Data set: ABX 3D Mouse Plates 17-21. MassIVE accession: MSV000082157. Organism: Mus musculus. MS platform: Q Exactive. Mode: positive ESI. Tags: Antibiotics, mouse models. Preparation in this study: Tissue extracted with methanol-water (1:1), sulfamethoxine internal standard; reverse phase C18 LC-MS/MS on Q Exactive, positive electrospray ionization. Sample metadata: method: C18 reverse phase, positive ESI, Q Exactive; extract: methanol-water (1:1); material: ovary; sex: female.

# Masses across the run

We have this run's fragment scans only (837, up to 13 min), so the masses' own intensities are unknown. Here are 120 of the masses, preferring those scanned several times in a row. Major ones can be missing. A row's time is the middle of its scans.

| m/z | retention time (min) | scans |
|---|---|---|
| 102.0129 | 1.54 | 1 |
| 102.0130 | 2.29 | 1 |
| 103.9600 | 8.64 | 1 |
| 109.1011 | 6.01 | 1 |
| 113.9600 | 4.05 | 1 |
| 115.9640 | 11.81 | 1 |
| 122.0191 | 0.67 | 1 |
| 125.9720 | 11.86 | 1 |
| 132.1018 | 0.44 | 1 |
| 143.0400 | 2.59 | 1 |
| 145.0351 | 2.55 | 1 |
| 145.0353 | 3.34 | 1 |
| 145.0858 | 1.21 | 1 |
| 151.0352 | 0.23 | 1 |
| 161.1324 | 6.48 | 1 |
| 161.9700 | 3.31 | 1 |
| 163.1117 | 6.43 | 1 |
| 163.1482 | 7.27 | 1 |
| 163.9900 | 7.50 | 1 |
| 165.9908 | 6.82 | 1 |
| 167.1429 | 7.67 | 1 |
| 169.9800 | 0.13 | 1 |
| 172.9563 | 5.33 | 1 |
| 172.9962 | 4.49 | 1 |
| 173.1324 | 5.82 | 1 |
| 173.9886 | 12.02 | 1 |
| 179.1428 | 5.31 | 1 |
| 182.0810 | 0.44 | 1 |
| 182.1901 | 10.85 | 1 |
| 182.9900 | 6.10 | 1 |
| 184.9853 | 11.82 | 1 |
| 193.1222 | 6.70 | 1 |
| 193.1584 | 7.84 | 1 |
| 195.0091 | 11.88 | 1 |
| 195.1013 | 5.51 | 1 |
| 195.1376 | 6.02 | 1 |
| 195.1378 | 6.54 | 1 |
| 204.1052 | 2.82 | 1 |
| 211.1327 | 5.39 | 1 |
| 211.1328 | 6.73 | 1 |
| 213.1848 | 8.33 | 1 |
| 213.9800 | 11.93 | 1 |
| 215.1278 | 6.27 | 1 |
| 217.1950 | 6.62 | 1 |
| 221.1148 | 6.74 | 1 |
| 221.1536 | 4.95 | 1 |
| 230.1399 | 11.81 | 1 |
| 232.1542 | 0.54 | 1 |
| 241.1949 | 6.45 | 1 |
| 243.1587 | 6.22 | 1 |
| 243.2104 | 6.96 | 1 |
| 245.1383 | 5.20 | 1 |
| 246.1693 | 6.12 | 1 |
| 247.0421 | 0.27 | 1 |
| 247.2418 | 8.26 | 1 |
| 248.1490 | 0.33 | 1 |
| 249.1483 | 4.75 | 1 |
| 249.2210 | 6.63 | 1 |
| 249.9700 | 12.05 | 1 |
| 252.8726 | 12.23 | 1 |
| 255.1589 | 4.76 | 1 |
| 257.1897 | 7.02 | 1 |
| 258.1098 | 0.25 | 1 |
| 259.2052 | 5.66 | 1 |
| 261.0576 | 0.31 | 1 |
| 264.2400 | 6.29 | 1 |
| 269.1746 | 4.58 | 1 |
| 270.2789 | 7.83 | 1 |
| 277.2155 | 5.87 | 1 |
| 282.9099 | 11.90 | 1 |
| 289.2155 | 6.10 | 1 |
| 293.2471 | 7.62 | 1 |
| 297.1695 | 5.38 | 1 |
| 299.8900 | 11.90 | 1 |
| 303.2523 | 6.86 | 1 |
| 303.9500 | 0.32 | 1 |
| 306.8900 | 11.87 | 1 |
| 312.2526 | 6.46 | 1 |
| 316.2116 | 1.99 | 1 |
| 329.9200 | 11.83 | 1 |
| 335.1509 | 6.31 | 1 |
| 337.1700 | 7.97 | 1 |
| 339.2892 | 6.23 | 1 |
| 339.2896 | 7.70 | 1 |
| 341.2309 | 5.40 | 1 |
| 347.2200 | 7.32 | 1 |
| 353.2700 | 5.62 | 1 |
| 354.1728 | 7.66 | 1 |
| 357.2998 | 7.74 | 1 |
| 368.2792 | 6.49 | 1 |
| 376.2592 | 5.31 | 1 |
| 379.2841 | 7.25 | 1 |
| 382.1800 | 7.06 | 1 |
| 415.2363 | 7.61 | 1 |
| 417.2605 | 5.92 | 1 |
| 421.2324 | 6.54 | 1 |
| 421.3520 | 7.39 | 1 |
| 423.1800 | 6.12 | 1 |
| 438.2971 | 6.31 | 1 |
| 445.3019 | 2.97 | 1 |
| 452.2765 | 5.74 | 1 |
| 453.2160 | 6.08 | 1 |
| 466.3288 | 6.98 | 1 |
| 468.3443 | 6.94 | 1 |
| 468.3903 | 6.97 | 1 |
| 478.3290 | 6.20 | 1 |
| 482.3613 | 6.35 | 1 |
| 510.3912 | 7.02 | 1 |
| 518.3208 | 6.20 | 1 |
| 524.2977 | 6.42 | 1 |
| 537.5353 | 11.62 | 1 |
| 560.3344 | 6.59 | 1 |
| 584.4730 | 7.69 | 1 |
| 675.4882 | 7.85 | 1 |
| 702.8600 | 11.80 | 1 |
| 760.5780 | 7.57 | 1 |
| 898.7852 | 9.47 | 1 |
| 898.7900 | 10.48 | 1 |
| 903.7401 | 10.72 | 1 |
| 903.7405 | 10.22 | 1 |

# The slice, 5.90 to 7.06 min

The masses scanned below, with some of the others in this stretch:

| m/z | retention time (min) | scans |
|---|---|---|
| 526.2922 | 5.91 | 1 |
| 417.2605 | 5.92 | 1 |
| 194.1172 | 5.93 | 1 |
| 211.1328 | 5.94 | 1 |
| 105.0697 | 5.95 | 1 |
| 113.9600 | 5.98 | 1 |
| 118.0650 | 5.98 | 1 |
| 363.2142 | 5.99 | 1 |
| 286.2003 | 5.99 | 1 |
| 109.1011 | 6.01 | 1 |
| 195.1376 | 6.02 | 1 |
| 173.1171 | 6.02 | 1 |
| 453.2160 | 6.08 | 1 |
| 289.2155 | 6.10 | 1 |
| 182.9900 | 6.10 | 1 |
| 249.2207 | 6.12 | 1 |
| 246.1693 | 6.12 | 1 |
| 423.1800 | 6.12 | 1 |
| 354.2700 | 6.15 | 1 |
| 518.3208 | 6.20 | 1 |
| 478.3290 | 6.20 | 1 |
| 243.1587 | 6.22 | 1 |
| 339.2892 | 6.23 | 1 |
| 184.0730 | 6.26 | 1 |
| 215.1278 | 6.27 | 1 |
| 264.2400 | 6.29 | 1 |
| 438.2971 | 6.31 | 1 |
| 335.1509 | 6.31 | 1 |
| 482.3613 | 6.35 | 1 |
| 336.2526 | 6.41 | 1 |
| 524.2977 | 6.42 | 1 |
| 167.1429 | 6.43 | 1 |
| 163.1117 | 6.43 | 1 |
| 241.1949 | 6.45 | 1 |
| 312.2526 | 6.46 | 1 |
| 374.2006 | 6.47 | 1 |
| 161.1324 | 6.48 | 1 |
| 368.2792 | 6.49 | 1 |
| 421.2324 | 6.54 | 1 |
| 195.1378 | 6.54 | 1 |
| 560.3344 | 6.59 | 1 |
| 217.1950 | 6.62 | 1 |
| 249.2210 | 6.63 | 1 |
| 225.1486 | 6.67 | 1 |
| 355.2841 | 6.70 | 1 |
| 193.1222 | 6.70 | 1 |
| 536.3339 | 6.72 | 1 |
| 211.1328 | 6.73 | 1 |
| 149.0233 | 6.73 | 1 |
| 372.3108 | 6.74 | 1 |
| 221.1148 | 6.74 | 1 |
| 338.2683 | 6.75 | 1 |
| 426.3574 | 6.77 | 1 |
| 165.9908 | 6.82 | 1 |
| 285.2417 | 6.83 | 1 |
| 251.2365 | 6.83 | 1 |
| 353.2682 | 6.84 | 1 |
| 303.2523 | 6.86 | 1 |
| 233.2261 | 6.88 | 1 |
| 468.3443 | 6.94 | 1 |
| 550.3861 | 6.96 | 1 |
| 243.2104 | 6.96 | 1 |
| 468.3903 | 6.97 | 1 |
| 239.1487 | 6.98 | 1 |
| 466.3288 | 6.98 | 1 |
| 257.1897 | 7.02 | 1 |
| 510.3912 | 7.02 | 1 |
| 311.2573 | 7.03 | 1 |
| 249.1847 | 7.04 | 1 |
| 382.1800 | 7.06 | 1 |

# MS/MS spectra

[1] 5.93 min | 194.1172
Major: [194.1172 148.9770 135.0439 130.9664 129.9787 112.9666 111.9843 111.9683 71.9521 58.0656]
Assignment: Ion formula C11H16NO2+; adduct and structure open. Some main peaks are unassigned, so the spectrum may be mixed.

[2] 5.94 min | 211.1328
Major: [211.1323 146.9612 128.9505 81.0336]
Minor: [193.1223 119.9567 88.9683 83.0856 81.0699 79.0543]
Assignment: Ion C12H19O3+, likely [M+H]+ of C12H18O3; structure open. Some main peaks are unassigned, so the spectrum may be mixed.

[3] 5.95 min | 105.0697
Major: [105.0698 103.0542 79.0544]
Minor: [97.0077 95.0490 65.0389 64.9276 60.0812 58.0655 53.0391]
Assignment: Ion formula C8H9+; adduct and structure open.

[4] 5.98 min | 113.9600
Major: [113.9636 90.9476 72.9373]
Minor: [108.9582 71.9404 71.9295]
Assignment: Likely inorganic or metal-containing ion.

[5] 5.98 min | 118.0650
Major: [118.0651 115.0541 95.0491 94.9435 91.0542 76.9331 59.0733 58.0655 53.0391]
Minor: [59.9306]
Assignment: Ion formula C8H8N+; adduct and structure open.

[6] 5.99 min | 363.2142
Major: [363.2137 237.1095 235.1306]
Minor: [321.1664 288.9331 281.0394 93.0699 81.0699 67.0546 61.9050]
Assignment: Ion C19H32NaO5+, likely [M+Na]+ of C19H32O5; structure open.
Peak formulas, by exact mass: 363.2137 = C19H32NaO5+ (precursor) | 237.1095 = C11H18NaO4+ | 235.1306 = C12H20NaO3+ | 67.0546 = C5H7+

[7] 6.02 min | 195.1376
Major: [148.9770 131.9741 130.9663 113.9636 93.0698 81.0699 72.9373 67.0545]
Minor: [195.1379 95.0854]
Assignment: Ion formula C12H19O2+; adduct and structure open. Some main peaks are unassigned, so the spectrum may be mixed.

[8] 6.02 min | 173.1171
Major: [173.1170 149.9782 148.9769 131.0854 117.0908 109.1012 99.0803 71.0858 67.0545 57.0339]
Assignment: Best ion formula, uncertain: C9H17O3+.
Peak formulas, by exact mass: 173.1170 = C9H17O3+ (precursor) | 117.0908 = C6H13O2+ (C3H4O lost) | 109.1012 = C8H13+ (CH2O2 + H2O lost) | 99.0803 = C6H11O+ (C3H6O2 lost) | 71.0858 = C5H11+ | 67.0545 = C5H7+ | 57.0339 = C3H5O+

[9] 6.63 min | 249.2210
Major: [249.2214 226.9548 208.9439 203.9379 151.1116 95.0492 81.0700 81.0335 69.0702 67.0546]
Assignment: Ion formula C17H29O+; adduct and structure open.
Peak formulas, by exact mass: 249.2214 = C17H29O+ (precursor) | 151.1116 = C10H15O+ (C7H14 lost) | 95.0492 = C6H7O+ | 81.0700 = C6H9+ | 81.0335 = C5H5O+ | 69.0702 = C5H9+ | 67.0546 = C5H7+

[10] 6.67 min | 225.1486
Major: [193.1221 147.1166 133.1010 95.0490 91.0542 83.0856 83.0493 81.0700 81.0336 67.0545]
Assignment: Ion formula C13H21O3+; adduct and structure open.
Peak formulas, by exact mass: 193.1221 = C12H17O2+ (CH4O lost) | 147.1166 = C11H15+ (C2H6O3 lost) | 133.1010 = C10H13+ (C3H8O3 lost) | 95.0490 = C6H7O+ | 91.0542 = C7H7+ | 83.0856 = C6H11+ | 83.0493 = C5H7O+ | 81.0700 = C6H9+ | 81.0336 = C5H5O+ | 67.0545 = C5H7+

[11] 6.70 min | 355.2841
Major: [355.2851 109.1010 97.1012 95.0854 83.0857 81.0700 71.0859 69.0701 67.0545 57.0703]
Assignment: Ion formula C21H39O4+; adduct and structure open.
Peak formulas, by exact mass: 355.2851 = C21H39O4+ (precursor) | 109.1010 = C8H13+ | 97.1012 = C7H13+ | 95.0854 = C7H11+ | 83.0857 = C6H11+ | 81.0700 = C6H9+ | 71.0859 = C5H11+ | 69.0701 = C5H9+ | 67.0545 = C5H7+ | 57.0703 = C4H9+

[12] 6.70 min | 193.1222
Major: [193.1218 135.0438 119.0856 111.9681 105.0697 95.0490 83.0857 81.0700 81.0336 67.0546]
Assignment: Ion formula C12H17O2+; adduct and structure open. May be an in-source fragment.
Peak formulas, by exact mass: 193.1218 = C12H17O2+ (precursor) | 135.0438 = C8H7O2+ (C4H10 lost) | 119.0856 = C9H11+ (C3H6O2 lost) | 105.0697 = C8H9+ (C4H8O2 lost) | 95.0490 = C6H7O+ (C6H10O lost) | 83.0857 = C6H11+ | 81.0700 = C6H9+ | 81.0336 = C5H5O+ | 67.0546 = C5H7+

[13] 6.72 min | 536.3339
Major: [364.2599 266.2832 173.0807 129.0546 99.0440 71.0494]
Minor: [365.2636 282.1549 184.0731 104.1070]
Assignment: Ion formula C26H51NO8P+; adduct and structure open. Likely class: Glycerophospholipids.
Peak formulas, by exact mass: 364.2599 = C18H39NO4P+ | 266.2832 = C18H36N+ | 173.0807 = C8H13O4+ | 129.0546 = C6H9O3+ | 99.0440 = C5H7O2+ | 71.0494 = C4H7O+

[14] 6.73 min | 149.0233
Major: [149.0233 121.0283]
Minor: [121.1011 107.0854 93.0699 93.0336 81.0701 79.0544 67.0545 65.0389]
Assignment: Ion formula C8H5O3+; adduct and structure open.
Peak formulas, by exact mass: 149.0233 = C8H5O3+ (precursor) | 121.0283 = C7H5O2+ (CO lost) | 93.0336 = C6H5O+ (C2O2 lost) | 65.0389 = C5H5+ (C3O3 lost)

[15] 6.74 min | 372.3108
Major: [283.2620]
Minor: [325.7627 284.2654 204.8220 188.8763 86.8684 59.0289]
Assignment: Ion formula C21H42NO4+; adduct and structure open.
Peak formulas, by exact mass: 283.2620 = C18H35O2+ (C3H7NO2 lost)

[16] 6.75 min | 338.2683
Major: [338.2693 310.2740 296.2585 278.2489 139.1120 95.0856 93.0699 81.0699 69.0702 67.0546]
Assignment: Ion formula C20H36NO3+; adduct and structure open.
Peak formulas, by exact mass: 338.2693 = C20H36NO3+ (precursor) | 310.2740 = C19H36NO2+ (CO lost) | 296.2585 = C18H34NO2+ (C2H2O lost) | 139.1120 = C9H15O+ | 95.0856 = C7H11+ | 93.0699 = C7H9+ | 81.0699 = C6H9+ | 69.0702 = C5H9+ | 67.0546 = C5H7+

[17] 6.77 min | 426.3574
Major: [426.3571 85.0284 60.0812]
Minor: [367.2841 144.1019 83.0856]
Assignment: Level 3: CAR 18:1 | C25H47NO4 | [M+H]+. Double-bond position and branching are not determined.
Peak formulas, by exact mass: 426.3571 = C25H48NO4+ (precursor) | 85.0284 = C4H5O2+ | 60.0812 = C3H10N+

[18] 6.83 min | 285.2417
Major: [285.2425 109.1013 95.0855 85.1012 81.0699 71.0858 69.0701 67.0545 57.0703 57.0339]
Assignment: MG 14:0, C17H34O4, [M+H-H2O]+ (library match).
Peak formulas, by exact mass: 285.2425 = C17H33O3+ (precursor) | 109.1013 = C8H13+ | 95.0855 = C7H11+ | 85.1012 = C6H13+ | 81.0699 = C6H9+ | 71.0858 = C5H11+ | 69.0701 = C5H9+ | 67.0545 = C5H7+ | 57.0703 = C4H9+ | 57.0339 = C3H5O+

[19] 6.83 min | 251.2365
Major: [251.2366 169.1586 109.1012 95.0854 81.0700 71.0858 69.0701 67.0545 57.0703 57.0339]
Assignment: Ion formula C17H31O+; adduct and structure open. Likely class: Organooxygen compounds.
Peak formulas, by exact mass: 251.2366 = C17H31O+ (precursor) | 169.1586 = C11H21O+ (C6H10 lost) | 109.1012 = C8H13+ | 95.0854 = C7H11+ | 81.0700 = C6H9+ | 71.0858 = C5H11+ | 69.0701 = C5H9+ | 67.0545 = C5H7+ | 57.0703 = C4H9+ | 57.0339 = C3H5O+

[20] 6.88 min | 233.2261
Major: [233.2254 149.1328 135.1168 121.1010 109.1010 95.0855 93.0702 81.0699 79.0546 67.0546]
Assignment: Ion formula C17H29+; adduct and structure open.
Peak formulas, by exact mass: 233.2254 = C17H29+ (precursor) | 149.1328 = C11H17+ (C6H12 lost) | 135.1168 = C10H15+ (C7H14 lost) | 121.1010 = C9H13+ | 109.1010 = C8H13+ | 95.0855 = C7H11+ | 93.0702 = C7H9+ | 81.0699 = C6H9+ | 79.0546 = C6H7+ | 67.0546 = C5H7+

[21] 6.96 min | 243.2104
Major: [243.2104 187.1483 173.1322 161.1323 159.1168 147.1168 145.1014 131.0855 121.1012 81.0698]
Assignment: Ion formula C18H27+; adduct and structure open.
Possible structures for C18H28O [M+H-H2O]+ (probability): CCC=CCC=CCC=CC=CC(O)CC=CCC (in silico) 0.04 | CCC=CCC=CC=CC(O)CC=CCC=CCC (in silico) 0.03 | CCC=CCC=CCC=CCC=CC=CC(O)CC (in silico) 0.03 | none of these 0.90
Peak formulas, by exact mass: 243.2104 = C18H27+ (precursor) | 187.1483 = C14H19+ (C4H8 lost) | 173.1322 = C13H17+ (C5H10 lost) | 161.1323 = C12H17+ (C6H10 lost) | 159.1168 = C12H15+ (C6H12 lost) | 147.1168 = C11H15+ (C7H12 lost) | 145.1014 = C11H13+ (C7H14 lost) | 131.0855 = C10H11+ | 121.1012 = C9H13+ | 81.0698 = C6H9+

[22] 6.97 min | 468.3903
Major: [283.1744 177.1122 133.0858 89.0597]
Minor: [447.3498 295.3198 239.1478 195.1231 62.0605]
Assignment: Ion C24H54NO7+, likely [M+NH4]+ of C24H50O7; structure open. Likely class: Organooxygen compounds.
Possible structures for C24H50O7 [M+NH4]+ (probability): Hexaethylene glycol monododecyl ether, CCCCCCCCCCCCOCCOCCOCCOCCOCCOCCO 0.15 | CCCCCCCCCCC(C)OCCOCCOCCOCCOCCOCCO (in silico) 0.05 | CCCCCCCC(CCCC)OCCOCCOCCOCCOCCOCCO 0.04 | none of these 0.76
Peak formulas, by exact mass: 283.1744 = C12H27O7+

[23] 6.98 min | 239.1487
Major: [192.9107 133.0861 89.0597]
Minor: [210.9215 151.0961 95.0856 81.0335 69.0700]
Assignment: Ion formula C10H23O6+; adduct and structure open. Likely class: Organooxygen compounds. May be an in-source fragment.
Peak formulas, by exact mass: 151.0961 = C6H15O4+ (C4H8O2 lost) | 133.0861 = C6H13O3+ | 95.0856 = C7H11+ | 89.0597 = C4H9O2+

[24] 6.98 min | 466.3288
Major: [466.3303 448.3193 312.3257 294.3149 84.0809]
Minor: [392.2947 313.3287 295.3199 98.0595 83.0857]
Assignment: Ion C23H49NO6P+, likely [M+H]+ of C23H48NO6P; structure open. Likely class: Glycerophospholipids.
Peak formulas, by exact mass: 466.3303 = C23H49NO6P+ (precursor) | 448.3193 = C23H47NO5P+ (H2O lost) | 312.3257 = C20H42NO+ | 294.3149 = C20H40N+ | 84.0809 = C5H10N+

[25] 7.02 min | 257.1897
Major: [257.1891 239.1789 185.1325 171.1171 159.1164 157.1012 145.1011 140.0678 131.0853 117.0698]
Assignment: Ion formula C18H25O+; adduct and structure open.
Peak formulas, by exact mass: 257.1891 = C18H25O+ (precursor) | 239.1789 = C18H23+ (H2O lost) | 185.1325 = C14H17+ (C4H8O lost) | 171.1171 = C13H15+ (C5H10O lost) | 159.1164 = C12H15+ (C6H10O lost) | 157.1012 = C12H13+ | 145.1011 = C11H13+ | 131.0853 = C10H11+ | 117.0698 = C9H9+

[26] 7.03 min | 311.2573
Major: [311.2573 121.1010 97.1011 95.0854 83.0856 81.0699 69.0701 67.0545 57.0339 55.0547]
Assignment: Ion formula C19H35O3+; adduct and structure open. Likely class: Glycerolipids.
Peak formulas, by exact mass: 311.2573 = C19H35O3+ (precursor) | 121.1010 = C9H13+ | 97.1011 = C7H13+ | 95.0854 = C7H11+ | 83.0856 = C6H11+ | 81.0699 = C6H9+ | 69.0701 = C5H9+ | 67.0545 = C5H7+ | 57.0339 = C3H5O+ | 55.0547 = C4H7+

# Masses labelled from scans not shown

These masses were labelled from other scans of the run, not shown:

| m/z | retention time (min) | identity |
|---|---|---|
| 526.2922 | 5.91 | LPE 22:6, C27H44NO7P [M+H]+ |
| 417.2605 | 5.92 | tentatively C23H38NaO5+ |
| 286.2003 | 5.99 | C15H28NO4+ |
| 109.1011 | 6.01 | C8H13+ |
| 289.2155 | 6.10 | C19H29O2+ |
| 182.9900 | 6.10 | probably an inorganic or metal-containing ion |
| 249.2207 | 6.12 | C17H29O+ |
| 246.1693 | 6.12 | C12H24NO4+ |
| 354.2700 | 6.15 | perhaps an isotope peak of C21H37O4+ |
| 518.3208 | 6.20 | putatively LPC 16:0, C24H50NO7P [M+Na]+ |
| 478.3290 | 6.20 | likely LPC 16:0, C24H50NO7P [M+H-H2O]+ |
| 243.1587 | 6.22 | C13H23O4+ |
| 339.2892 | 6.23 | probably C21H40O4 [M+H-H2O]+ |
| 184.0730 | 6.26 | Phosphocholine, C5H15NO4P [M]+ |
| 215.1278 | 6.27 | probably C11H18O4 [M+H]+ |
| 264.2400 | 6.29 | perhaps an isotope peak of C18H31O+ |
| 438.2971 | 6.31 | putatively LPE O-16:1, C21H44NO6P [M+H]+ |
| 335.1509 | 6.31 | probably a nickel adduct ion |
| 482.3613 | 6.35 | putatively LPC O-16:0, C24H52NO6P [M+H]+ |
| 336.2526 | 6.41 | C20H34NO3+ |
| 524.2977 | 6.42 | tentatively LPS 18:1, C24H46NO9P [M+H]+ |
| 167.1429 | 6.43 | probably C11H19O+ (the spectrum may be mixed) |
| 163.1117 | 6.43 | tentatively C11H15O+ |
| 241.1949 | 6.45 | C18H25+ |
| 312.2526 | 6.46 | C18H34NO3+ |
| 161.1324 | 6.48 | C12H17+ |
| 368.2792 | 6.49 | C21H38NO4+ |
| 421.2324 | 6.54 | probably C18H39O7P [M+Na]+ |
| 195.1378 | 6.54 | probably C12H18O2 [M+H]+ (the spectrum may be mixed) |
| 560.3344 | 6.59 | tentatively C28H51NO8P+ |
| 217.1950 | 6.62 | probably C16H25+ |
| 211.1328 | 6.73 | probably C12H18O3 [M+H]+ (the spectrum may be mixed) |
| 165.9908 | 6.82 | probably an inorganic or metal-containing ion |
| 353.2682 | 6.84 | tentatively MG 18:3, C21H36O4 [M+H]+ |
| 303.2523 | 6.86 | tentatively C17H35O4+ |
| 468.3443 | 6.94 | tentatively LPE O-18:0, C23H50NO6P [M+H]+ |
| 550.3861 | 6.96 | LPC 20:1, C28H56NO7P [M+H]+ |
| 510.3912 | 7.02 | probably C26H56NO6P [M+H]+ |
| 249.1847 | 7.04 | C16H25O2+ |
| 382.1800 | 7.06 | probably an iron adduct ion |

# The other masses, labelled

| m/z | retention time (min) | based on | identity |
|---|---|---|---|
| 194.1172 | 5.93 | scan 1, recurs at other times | probably C11H16NO2+ (the spectrum may be mixed) (perhaps background, or a peak's tail) |
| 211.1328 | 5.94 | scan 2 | probably C12H18O3 [M+H]+ (the spectrum may be mixed) |
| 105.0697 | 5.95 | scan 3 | probably C8H9+ |
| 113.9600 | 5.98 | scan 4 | probably an inorganic or metal-containing ion |
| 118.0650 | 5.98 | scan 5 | probably C8H8N+ |
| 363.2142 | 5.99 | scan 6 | probably C19H32O5 [M+Na]+ |
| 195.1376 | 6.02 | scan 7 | probably C12H19O2+ (the spectrum may be mixed) |
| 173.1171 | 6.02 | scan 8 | tentatively C9H17O3+ |
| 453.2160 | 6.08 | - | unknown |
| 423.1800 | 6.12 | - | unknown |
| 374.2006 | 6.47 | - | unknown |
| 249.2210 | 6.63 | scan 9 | C17H29O+ |
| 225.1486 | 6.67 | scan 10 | C13H21O3+ |
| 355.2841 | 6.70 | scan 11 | C21H39O4+ |
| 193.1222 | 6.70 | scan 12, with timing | probably [M+H-H2O]+ of the molecule that gives 211.1328 (C12H18O3) |
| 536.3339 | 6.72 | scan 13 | C26H51NO8P+ |
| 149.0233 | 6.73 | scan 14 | C8H5O3+ |
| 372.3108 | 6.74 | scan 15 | C21H42NO4+ |
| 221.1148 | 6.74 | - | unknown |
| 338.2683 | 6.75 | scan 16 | C20H36NO3+ |
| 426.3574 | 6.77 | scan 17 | CAR 18:1, C25H47NO4 [M+H]+ |
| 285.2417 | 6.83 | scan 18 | putatively MG 14:0, C17H34O4 [M+H-H2O]+ |
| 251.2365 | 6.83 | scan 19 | C17H31O+ |
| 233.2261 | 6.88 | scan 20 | C17H29+ |
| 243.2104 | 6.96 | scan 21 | C18H27+ |
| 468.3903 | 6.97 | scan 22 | probably C24H50O7 [M+NH4]+, in a PEG-type series, so probably a contaminant |
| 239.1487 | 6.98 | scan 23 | C10H23O6+ |
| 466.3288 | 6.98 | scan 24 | probably C23H48NO6P [M+H]+ |
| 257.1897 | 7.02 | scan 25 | C18H25O+ |
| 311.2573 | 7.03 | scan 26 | C19H35O3+ |

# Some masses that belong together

- At 6.73 min, 2 masses probably come from one molecule, C12H18O3: 211.1328 [M+H]+ and 193.1222 [M+H-H2O]+.